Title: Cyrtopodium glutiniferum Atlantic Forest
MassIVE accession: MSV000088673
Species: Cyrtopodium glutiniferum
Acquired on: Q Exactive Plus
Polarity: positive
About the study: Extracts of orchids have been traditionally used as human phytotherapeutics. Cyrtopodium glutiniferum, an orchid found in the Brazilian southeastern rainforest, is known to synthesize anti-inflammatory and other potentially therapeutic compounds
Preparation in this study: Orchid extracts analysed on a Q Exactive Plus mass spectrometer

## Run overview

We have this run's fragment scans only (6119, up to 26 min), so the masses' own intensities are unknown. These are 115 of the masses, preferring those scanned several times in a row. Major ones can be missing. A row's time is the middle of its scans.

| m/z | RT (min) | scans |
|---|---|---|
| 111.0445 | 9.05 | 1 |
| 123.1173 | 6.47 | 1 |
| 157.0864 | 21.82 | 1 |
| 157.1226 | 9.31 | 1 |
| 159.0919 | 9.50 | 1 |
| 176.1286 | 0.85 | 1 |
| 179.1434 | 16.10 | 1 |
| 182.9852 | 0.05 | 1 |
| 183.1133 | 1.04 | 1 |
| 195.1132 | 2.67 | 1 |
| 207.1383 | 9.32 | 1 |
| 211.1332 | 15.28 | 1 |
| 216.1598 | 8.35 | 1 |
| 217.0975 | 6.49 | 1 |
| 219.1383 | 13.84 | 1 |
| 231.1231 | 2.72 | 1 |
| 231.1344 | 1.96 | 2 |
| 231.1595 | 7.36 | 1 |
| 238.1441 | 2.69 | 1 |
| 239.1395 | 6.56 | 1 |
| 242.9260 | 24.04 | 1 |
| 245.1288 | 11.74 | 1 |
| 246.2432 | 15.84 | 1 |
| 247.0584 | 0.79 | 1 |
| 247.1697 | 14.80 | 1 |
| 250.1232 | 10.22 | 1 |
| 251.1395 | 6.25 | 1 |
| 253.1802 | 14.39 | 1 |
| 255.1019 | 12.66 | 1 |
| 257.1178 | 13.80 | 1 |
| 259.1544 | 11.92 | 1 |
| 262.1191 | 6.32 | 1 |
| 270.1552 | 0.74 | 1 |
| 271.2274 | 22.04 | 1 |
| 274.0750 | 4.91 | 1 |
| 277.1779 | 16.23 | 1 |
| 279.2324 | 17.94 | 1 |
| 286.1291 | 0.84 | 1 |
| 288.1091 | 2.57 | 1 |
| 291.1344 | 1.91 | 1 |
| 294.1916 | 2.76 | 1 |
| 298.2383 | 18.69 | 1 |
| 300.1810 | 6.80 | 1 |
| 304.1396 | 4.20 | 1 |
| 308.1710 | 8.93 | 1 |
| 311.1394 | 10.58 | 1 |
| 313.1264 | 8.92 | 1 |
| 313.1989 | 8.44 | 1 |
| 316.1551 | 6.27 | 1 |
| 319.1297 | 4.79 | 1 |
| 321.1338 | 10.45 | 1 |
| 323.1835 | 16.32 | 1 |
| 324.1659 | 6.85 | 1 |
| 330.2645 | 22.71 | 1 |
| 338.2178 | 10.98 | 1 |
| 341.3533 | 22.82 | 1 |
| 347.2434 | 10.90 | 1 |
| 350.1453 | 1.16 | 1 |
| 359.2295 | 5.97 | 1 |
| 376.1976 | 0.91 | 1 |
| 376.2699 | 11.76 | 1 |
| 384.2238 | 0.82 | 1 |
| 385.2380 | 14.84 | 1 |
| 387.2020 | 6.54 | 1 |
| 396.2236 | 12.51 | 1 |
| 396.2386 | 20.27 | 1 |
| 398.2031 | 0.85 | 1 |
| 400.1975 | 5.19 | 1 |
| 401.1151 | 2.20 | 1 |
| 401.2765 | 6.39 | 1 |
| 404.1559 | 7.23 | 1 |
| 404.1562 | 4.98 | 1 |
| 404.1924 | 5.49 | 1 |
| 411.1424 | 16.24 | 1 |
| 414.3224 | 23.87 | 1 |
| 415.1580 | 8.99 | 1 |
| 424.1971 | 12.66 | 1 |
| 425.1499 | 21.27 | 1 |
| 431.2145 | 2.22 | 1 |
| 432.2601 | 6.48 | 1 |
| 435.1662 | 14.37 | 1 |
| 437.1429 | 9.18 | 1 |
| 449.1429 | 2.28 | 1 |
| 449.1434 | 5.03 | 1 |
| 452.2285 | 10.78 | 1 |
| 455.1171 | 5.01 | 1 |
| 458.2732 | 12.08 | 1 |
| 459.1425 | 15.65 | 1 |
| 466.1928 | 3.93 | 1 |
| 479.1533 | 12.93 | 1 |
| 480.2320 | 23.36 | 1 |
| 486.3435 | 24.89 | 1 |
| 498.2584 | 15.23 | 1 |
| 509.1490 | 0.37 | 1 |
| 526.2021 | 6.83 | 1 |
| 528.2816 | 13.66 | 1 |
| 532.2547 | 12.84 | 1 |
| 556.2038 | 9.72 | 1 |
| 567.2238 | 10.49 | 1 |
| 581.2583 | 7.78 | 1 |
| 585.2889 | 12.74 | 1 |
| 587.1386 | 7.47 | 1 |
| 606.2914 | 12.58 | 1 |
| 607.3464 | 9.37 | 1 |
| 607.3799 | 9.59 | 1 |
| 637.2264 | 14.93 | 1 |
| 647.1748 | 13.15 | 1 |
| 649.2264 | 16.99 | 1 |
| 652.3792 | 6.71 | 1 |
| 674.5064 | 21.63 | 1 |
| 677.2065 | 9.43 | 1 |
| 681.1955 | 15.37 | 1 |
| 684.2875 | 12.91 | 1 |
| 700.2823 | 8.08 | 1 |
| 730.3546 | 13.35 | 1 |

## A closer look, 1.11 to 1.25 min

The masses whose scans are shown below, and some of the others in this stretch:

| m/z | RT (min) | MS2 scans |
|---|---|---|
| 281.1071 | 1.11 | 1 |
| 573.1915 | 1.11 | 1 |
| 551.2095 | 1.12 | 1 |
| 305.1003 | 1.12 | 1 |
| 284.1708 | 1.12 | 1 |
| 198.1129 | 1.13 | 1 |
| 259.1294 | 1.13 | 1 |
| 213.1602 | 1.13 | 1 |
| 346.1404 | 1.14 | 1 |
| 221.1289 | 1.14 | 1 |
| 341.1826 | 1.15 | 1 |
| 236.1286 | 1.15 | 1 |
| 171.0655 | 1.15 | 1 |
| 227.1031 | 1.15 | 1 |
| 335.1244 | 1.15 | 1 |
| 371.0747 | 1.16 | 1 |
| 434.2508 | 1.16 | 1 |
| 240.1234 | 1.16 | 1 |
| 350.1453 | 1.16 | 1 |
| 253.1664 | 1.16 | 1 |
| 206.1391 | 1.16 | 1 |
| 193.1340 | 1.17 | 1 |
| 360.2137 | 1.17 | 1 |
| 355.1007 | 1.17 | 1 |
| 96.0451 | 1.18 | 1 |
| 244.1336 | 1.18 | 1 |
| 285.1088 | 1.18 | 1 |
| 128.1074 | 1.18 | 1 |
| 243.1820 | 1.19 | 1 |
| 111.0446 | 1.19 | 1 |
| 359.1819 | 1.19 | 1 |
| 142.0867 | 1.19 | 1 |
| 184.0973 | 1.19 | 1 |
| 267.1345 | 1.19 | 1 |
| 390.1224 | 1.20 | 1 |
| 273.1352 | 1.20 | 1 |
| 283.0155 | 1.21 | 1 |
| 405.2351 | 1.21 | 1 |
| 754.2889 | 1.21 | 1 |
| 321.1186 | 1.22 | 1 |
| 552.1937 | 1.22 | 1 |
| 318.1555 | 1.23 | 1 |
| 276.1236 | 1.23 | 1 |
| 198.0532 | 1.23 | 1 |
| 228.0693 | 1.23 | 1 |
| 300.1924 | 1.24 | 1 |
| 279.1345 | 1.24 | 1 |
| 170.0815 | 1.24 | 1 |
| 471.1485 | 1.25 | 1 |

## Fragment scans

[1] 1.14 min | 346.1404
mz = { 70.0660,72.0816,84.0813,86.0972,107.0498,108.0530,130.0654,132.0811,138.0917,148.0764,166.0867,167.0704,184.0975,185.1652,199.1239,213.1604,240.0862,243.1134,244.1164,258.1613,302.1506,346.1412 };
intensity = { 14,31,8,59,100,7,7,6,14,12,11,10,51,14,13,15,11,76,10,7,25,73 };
Losses from the precursor: CO2 to 302.1506. Ranked ion formulas (unconfirmed): C17H20N3O5+, score 0.73. If right, neutral C17H19N3O5, [M+H]+. Under C17H20N3O5+: peaks explained: 258.1613 C15H20N3O+, 243.1134 C14H15N2O2+, 199.1239 C13H15N2+, 184.0975 C9H14NO3+, 167.0704 C9H11O3+, 166.0867 C9H12NO2+, 148.0764 C9H10NO+, 138.0917 C8H12NO+, 132.0811 C9H10N+, 130.0654 C9H8N+, 107.0498 C7H7O+, 86.0972 C5H12N+, 84.0813 C5H10N+, 72.0816 C4H10N+, 70.0660 C4H8N+.

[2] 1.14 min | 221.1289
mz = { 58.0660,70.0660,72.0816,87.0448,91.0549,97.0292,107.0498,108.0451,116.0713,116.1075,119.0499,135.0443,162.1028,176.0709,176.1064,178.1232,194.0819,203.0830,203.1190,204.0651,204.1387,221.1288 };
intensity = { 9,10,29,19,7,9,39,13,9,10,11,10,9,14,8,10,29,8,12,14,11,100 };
Tentative composition C12H17N2O2+.
Peaks:
  m/z 58.0660 C3H8N+
  m/z 70.0660 C4H8N+
  m/z 72.0816 C4H10N+
  m/z 87.0448 C4H7O2+
  m/z 91.0549 C7H7+
  m/z 97.0292 C5H5O2+
  m/z 107.0498 C7H7O+
  m/z 108.0451 C6H6NO+
  m/z 116.0713 C5H10NO2+
  m/z 116.1075 C6H14NO+
  m/z 119.0499 C8H7O+
  m/z 135.0443 C8H7O2+ (C4H10N2 lost)
  m/z 176.0709 C10H10NO2+ (C2H7N lost)
  m/z 178.1232 C11H16NO+ (HNCO lost)
  m/z 203.1190 C12H15N2O+ (H2O lost)
  m/z 221.1288 C12H17N2O2+ precursor

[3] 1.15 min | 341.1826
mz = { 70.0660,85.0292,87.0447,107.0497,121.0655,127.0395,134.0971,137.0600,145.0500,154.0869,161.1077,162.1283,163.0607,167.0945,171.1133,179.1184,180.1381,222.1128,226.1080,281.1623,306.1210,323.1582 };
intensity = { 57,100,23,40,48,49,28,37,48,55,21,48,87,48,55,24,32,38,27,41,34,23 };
Losses from the precursor: C2H4O2 to 281.1623. Small ions: 171.1133 C8H15N2O2+, 162.1283 C11H16N+, 161.1077 C10H13N2+, 154.0869 C8H12NO2+, 134.0971 C9H12N+, 127.0395 C6H7O3+, 121.0655 C8H9O+, 107.0497 C7H7O+, 87.0447 C4H7O2+, 85.0292 C4H5O2+, 70.0660 C4H8N+. Often a marker: 70.0660 (proline immonium); isomers are possible. Ranked ion formulas (unconfirmed): C15H25N4O5+, score 0.46.

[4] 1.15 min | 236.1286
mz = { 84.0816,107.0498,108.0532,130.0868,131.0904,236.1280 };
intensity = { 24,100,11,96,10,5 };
C13H18NO3+; most likely C13H17NO3 as [M+H]+. No structure assigned.
Peaks:
  m/z 84.0816 C5H10N+
  m/z 107.0498 C7H7O+
  m/z 130.0868 C6H12NO2+
  m/z 236.1280 C13H18NO3+ precursor

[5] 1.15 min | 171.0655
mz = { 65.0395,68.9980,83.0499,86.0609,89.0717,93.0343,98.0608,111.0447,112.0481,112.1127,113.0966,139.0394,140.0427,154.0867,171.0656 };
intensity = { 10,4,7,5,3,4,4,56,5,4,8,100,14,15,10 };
C8H11O4+; most likely C8H10O4 as [M+H]+. No structure assigned.
Peaks:
  m/z 65.0395 C5H5+
  m/z 68.9980 C3HO2+
  m/z 83.0499 C5H7O+ (C3H4O3 lost)
  m/z 93.0343 C6H5O+ (C2H6O3 lost)
  m/z 111.0447 C6H7O2+ (C2H4O2 lost)
  m/z 139.0394 C7H7O3+ (CH4O lost)
  m/z 171.0656 C8H11O4+ precursor

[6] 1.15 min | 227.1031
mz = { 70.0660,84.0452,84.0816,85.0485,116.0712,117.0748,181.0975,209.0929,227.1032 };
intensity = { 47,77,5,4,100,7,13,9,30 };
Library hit: PyroGlu-Pro; C10H14N2O4; [M+H]+; O=C1CCC(C(=O)N2CCCC2C(=O)O)N1. (Carboxylic acids and derivatives).
Peaks:
  m/z 70.0660 C4H8N+ pyrrolinium (proline/pyrrolidine immonium)
  m/z 84.0452 C4H6NO+
  m/z 84.0816 C5H10N+
  m/z 116.0712 C5H10NO2+
  m/z 181.0975 C9H13N2O2+ (CH2O2 lost)
  m/z 209.0929 C10H13N2O3+ (H2O lost)
  m/z 227.1032 C10H15N2O4+ precursor

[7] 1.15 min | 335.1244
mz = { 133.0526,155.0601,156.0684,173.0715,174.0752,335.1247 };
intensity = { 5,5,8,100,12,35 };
[M+H]+ of C16H18N2O6; a weak lead is OCC1OC(ON=Cc2ccnc3ccccc23)C(O)C(O)C1O or something close to it.
Structure candidates for C16H18N2O6 [M+H]+, most likely first:
  OCC1OC(ON=Cc2ccnc3ccccc23)C(O)C(O)C1O 28%
  OCC1OC(ON=Cc2ccc3ccccc3n2)C(O)C(O)C1O 5%
  none of these 67%
Peaks:
  m/z 173.0715 C10H9N2O+
  m/z 335.1247 C16H19N2O6+ precursor

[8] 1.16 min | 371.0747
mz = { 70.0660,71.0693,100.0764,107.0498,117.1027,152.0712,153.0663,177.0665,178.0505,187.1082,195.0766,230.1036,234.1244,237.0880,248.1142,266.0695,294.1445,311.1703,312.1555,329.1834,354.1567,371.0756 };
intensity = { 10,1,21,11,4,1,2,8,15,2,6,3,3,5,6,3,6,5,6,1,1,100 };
Small ions: 153.0663 C7H9N2O2+, 152.0712 C8H10NO2+, 117.1027 C5H13N2O+, 107.0498 C7H7O+, 100.0764 C5H10NO+, 70.0660 C4H8N+. Often a marker: 70.0660 (proline immonium); isomers are possible.

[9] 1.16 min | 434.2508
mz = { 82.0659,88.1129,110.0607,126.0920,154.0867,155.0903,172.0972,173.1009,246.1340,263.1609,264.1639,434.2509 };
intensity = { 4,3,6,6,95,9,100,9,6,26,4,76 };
Small ions: 154.0867 C8H12NO2+, 126.0920 C7H12NO+, 110.0607 C6H8NO+. Ranked ion formulas (unconfirmed): C19H36N3O8+, score 0.48.

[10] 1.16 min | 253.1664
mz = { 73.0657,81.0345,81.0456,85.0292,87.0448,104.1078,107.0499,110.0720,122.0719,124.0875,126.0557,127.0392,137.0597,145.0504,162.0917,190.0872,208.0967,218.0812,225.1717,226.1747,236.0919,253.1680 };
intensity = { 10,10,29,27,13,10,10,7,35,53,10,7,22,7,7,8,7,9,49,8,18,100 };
Losses from the precursor: CO to 225.1717. Ranked ion formulas (unconfirmed): C12H21N4O2+, score 0.86. If right, neutral C12H20N4O2, [M+H]+. Under C12H21N4O2+: assigned ions: 225.1717 C11H21N4O+, 162.0917 C10H12NO+, 137.0597 C8H9O2+, 126.0557 C6H8NO2+, 124.0875 C6H10N3+, 122.0719 C6H8N3+, 110.0720 C5H8N3+, 107.0499 C7H7O+, 104.1078 C5H14NO+, 87.0448 C4H7O2+, 85.0292 C4H5O2+, 81.0456 C4H5N2+, 81.0345 C5H5O+, 73.0657 C4H9O+.

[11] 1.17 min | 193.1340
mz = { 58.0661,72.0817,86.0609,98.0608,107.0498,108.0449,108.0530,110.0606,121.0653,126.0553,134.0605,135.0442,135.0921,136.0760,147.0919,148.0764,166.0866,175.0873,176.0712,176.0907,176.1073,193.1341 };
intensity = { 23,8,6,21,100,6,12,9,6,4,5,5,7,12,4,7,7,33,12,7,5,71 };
C11H17N2O+; most likely C11H16N2O as [M+H]+. No structure assigned.
Peaks:
  m/z 58.0661 C3H8N+
  m/z 72.0817 C4H10N+
  m/z 86.0609 C4H8NO+
  m/z 98.0608 C5H8NO+ (C6H9N lost)
  m/z 107.0498 C7H7O+ (C4H10N2 lost)
  m/z 108.0449 C6H6NO+ (C5H11N lost)
  m/z 110.0606 C6H8NO+ (C5H9N lost)
  m/z 121.0653 C8H9O+ (C3H8N2 lost)
  m/z 134.0605 C8H8NO+ (C3H9N lost)
  m/z 135.0921 C8H11N2+ (C3H6O lost)
  m/z 136.0760 C8H10NO+ (C3H7N lost)
  m/z 147.0919 C9H11N2+ (C2H6O lost)
  m/z 148.0764 C9H10NO+ (C2H7N lost)
  m/z 176.1073 C11H14NO+ (NH3 lost)
  m/z 193.1341 C11H17N2O+ precursor

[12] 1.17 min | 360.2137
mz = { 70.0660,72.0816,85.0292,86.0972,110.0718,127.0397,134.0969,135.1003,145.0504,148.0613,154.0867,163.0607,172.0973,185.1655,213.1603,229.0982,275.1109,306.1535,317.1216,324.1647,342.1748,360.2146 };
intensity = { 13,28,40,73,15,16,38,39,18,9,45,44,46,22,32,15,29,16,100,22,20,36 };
Small ions: 172.0973 C8H14NO3+, 154.0867 C8H12NO2+, 148.0613 C5H10NO4+, 145.0504 C6H9O4+, 134.0969 C9H12N+, 127.0397 C6H7O3+, 110.0718 C5H8N3+, 86.0972 C5H12N+, 85.0292 C4H5O2+, 72.0816 C4H10N+, 70.0660 C4H8N+. Often a marker: 86.0972 (leucine or isoleucine immonium); isomers are possible.

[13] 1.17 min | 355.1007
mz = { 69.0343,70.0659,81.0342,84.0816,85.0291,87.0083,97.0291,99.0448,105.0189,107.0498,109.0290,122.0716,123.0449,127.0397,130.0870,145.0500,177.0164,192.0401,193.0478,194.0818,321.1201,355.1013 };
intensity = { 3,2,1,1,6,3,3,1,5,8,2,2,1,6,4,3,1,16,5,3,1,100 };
Losses from the precursor: C6H10O5 to 193.0478. Small ions: 130.0870 C6H12NO2+, 127.0397 C6H7O3+, 123.0449 C7H7O2+, 122.0716 C6H8N3+, 109.0290 C6H5O2+, 107.0498 C7H7O+, 105.0189 C3H5O4+, 99.0448 C5H7O2+, 97.0291 C5H5O2+, 87.0083 C3H3O3+, 85.0291 C4H5O2+, 84.0816 C5H10N+, 81.0342 C5H5O+, 70.0659 C4H8N+, 69.0343 C4H5O+. Often a marker: 70.0659 (proline immonium); isomers are possible. Ranked ion formulas (unconfirmed): C12H15N6O7+, score 0.22.

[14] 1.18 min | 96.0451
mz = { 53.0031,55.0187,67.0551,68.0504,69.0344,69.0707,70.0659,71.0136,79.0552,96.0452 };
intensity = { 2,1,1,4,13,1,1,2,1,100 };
Losses from the precursor: HCN to 69.0344, CO to 68.0504. Small ions: 69.0344 C4H5O+.

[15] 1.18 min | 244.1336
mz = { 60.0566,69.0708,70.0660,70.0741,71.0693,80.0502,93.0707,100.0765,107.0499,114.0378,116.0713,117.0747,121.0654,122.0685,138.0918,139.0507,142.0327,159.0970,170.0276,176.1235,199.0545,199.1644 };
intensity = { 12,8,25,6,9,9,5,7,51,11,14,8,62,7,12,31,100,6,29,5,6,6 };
C15H18NO2+; most likely C15H17NO2 as [M+H]+. No structure assigned.
Peaks:
  m/z 69.0708 C5H9+
  m/z 70.0660 C4H8N+
  m/z 80.0502 C5H6N+
  m/z 93.0707 C7H9+
  m/z 100.0765 C5H10NO+
  m/z 107.0499 C7H7O+
  m/z 116.0713 C5H10NO2+
  m/z 121.0654 C8H9O+
  m/z 138.0918 C8H12NO+

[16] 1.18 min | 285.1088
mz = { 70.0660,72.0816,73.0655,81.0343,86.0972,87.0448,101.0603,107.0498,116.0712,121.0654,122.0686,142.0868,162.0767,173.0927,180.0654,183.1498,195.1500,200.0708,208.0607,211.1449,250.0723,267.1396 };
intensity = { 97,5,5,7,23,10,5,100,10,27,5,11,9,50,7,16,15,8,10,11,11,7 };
Tentative composition C12H17N2O6+.
Peaks:
  m/z 70.0660 C4H8N+
  m/z 72.0816 C4H10N+
  m/z 73.0655 C4H9O+
  m/z 81.0343 C5H5O+
  m/z 86.0972 C5H12N+
  m/z 87.0448 C4H7O2+
  m/z 101.0603 C5H9O2+
  m/z 107.0498 C7H7O+
  m/z 116.0712 C5H10NO2+
  m/z 121.0654 C8H9O+
  m/z 142.0868 C7H12NO2+
  m/z 162.0767 C6H12NO4+
  m/z 173.0927 C7H13N2O3+
  m/z 208.0607 C10H10NO4+ (C2H7NO2 lost)
  m/z 250.0723 C12H12NO5+ (H2O + NH3 lost)

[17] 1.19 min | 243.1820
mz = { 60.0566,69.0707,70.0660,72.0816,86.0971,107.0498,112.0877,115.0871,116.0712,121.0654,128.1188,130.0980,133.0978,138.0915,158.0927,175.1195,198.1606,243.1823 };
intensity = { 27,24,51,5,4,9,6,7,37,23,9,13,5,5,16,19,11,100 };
[M+H]+ of C11H22N4O2; a weak lead is CC(C)=CCN=C(N)NCCCC(N)C(=O)O or something close to it. Likely class: Carboxylic acids and derivatives.
Structure candidates for C11H22N4O2 [M+H]+, most likely first:
  CC(C)=CCN=C(N)NCCCC(N)C(=O)O 34%
  CC(C)=CCN(CCCC(N)C(=O)O)C(=N)N (in silico) 3%
  none of these 63%
Peaks:
  m/z 69.0707 C5H9+
  m/z 70.0660 C4H8N+
  m/z 72.0816 C4H10N+
  m/z 86.0971 C5H12N+
  m/z 107.0498 C7H7O+
  m/z 112.0877 C5H10N3+
  m/z 115.0871 C5H11N2O+
  m/z 116.0712 C5H10NO2+
  m/z 121.0654 C8H9O+
  m/z 128.1188 C6H14N3+
  m/z 130.0980 C5H12N3O+
  m/z 133.0978 C5H13N2O2+
  m/z 138.0915 C8H12NO+
  m/z 158.0927 C6H12N3O2+ (C5H11N lost)
  m/z 175.1195 C6H15N4O2+ (C5H8 lost)
  m/z 198.1606 C10H20N3O+ (CH3NO lost)
  m/z 243.1823 C11H23N4O2+ precursor

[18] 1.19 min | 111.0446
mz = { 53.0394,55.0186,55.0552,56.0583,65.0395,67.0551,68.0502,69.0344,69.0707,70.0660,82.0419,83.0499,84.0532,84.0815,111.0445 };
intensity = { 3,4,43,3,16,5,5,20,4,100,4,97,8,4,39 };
Losses from the precursor: CO to 83.0499, C2H2O to 69.0344, CH2O2 to 65.0395. Small ions: 83.0499 C5H7O+, 69.0344 C4H5O+, 67.0551 C5H7+.

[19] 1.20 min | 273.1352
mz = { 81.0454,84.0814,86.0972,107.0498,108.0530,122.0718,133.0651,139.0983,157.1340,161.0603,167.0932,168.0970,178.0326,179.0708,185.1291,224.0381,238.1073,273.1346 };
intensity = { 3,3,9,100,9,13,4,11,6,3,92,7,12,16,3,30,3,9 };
Ranked ion formulas (unconfirmed): C14H17N4O2+, score 0.72. If right, neutral C14H16N4O2, [M+H]+. Under C14H17N4O2+: fragment formulas: 167.0932 C7H11N4O+, 139.0983 C6H11N4+, 122.0718 C6H8N3+, 107.0498 C7H7O+, 86.0972 C5H12N+.

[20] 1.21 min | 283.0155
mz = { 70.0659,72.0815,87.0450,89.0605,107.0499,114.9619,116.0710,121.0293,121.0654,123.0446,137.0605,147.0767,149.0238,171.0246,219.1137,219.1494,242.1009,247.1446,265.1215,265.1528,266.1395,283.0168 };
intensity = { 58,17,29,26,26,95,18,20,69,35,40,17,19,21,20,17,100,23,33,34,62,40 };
Small ions: 72.0815 C4H10N+, 70.0659 C4H8N+. Often a marker: 70.0659 (proline immonium); isomers are possible.

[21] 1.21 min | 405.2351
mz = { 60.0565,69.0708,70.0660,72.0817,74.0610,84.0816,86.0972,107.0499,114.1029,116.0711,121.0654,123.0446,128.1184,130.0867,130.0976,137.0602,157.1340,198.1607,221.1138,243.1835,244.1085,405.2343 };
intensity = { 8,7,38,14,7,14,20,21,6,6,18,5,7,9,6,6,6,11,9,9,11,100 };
Losses from the precursor: C6H10O5 to 243.1835. Ranked ion formulas (unconfirmed): C17H33N4O7+, score 0.82. If right, neutral C17H32N4O7, [M+H]+. Under C17H33N4O7+: fragment formulas: 243.1835 C11H23N4O2+, 221.1138 C8H17N2O5+, 198.1607 C10H20N3O+, 157.1340 C8H17N2O+, 137.0602 C8H9O2+, 130.0976 C5H12N3O+, 130.0867 C6H12NO2+, 128.1184 C6H14N3+, 123.0446 C7H7O2+, 121.0654 C8H9O+, 116.0711 C5H10NO2+, 114.1029 C5H12N3+, 107.0499 C7H7O+, 86.0972 C5H12N+, 84.0816 C5H10N+, 74.0610 C3H8NO+, 72.0817 C4H10N+, 70.0660 C4H8N+, 69.0708 C5H9+.

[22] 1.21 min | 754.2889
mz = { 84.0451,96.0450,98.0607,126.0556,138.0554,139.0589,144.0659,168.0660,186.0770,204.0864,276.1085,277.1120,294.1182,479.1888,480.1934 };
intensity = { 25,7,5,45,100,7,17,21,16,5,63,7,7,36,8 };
[M+H-H2O]+ of C30H49N3O20; a weak lead is CC(=O)NC1C(OC2C(CO)OC(O)C(NC(C)=O)C2OC(C)C(=O)O)OC(CO)C(OC2OC(CO)C(O)C(OC(C)C(=O)O)C2NC(C)=O)C1O or something close to it. Likely class: Organooxygen compounds.
Structure candidates for C30H49N3O20 [M+H-H2O]+, most likely first:
  CC(=O)NC1C(OC2C(CO)OC(O)C(NC(C)=O)C2OC(C)C(=O)O)OC(CO)C(OC2OC(CO)C(O)C(OC(C)C(=O)O)C2NC(C)=O)C1O 12%
  none of these 88%
Peaks:
  m/z 84.0451 C4H6NO+
  m/z 96.0450 C5H6NO+
  m/z 98.0607 C5H8NO+
  m/z 126.0556 C6H8NO2+
  m/z 138.0554 C7H8NO2+
  m/z 144.0659 C6H10NO3+
  m/z 168.0660 C8H10NO3+
  m/z 186.0770 C8H12NO4+
  m/z 276.1085 C11H18NO7+
  m/z 479.1888 C19H31N2O12+

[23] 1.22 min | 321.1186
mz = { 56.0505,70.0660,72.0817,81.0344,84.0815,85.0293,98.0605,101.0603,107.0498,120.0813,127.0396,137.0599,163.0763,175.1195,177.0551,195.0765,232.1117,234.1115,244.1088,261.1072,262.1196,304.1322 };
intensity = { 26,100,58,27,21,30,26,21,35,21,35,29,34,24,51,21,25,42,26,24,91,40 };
Small ions: 127.0396 C6H7O3+, 120.0813 C8H10N+, 107.0498 C7H7O+, 101.0603 C5H9O2+, 98.0605 C5H8NO+, 85.0293 C4H5O2+, 84.0815 C5H10N+, 81.0344 C5H5O+, 72.0817 C4H10N+. Often a marker: 120.0813 (phenylalanine immonium), 84.0815 (lysine or pipecolate immonium); isomers are possible.

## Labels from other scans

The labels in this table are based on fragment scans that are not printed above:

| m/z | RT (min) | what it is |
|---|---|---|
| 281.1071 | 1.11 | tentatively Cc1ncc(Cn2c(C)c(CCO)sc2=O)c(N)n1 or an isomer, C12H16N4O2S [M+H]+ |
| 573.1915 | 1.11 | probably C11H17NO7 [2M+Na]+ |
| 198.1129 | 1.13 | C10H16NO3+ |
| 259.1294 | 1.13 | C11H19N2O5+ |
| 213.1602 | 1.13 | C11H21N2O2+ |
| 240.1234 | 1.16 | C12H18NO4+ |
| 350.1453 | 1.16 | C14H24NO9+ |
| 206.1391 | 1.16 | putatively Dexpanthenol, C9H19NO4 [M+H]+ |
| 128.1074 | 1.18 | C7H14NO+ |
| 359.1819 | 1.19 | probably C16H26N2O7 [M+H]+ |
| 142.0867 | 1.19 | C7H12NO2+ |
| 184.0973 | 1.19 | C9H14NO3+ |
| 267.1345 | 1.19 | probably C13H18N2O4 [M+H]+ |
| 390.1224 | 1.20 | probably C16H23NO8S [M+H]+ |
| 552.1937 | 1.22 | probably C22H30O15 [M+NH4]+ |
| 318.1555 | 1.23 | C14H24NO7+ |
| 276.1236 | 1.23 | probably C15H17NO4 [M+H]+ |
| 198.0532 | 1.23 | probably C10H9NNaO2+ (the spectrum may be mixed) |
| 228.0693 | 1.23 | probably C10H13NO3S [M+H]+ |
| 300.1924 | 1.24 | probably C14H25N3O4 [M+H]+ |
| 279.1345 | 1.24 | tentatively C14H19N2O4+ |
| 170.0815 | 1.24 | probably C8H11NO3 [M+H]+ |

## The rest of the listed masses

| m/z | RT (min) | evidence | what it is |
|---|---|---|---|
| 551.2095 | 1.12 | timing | probably [2M+H]+ of the molecule that gives 573.1915 (C11H17NO7) |
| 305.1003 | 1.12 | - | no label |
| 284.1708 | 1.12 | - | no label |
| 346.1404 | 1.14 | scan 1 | no label |
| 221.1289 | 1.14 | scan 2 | tentatively C12H17N2O2+ |
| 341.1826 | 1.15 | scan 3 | no label |
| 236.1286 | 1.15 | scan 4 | probably C13H17NO3 [M+H]+ |
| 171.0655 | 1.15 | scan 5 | probably C8H10O4 [M+H]+ |
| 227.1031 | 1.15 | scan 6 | putatively PyroGlu-Pro, C10H14N2O4 [M+H]+ |
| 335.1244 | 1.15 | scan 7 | tentatively OCC1OC(ON=Cc2ccnc3ccccc23)C(O)C(O)C1O or an isomer, C16H18N2O6 [M+H]+ |
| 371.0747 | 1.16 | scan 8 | no label |
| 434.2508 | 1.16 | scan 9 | no label |
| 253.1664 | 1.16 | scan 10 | no label |
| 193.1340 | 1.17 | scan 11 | probably C11H16N2O [M+H]+ |
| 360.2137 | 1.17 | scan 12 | no label |
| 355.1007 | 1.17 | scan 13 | no label |
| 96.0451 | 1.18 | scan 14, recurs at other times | no label (perhaps background, or a peak's tail) |
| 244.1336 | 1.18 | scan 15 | probably C15H17NO2 [M+H]+ |
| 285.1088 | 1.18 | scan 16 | tentatively C12H17N2O6+ |
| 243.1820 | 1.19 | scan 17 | tentatively CC(C)=CCN=C(N)NCCCC(N)C(=O)O or an isomer, C11H22N4O2 [M+H]+ |
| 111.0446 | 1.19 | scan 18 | no label |
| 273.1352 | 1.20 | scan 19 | no label |
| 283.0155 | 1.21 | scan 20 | no label |
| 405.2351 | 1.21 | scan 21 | no label |
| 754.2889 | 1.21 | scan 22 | tentatively CC(=O)NC1C(OC2C(CO)OC(O)C(NC(C)=O)C2OC(C)C(=O)O)OC(CO)C(OC2OC(CO)C(O)C(OC(C)C(=O)O)C2NC(C)=O)C1O or an isomer, C30H49N3O20 [M+H-H2O]+ |
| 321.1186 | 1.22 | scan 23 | no label |
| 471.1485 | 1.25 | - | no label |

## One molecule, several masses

- At 1.11 min, 2 masses probably come from one molecule, C11H17NO7: 573.1915 [2M+Na]+ and 551.2095 [2M+H]+.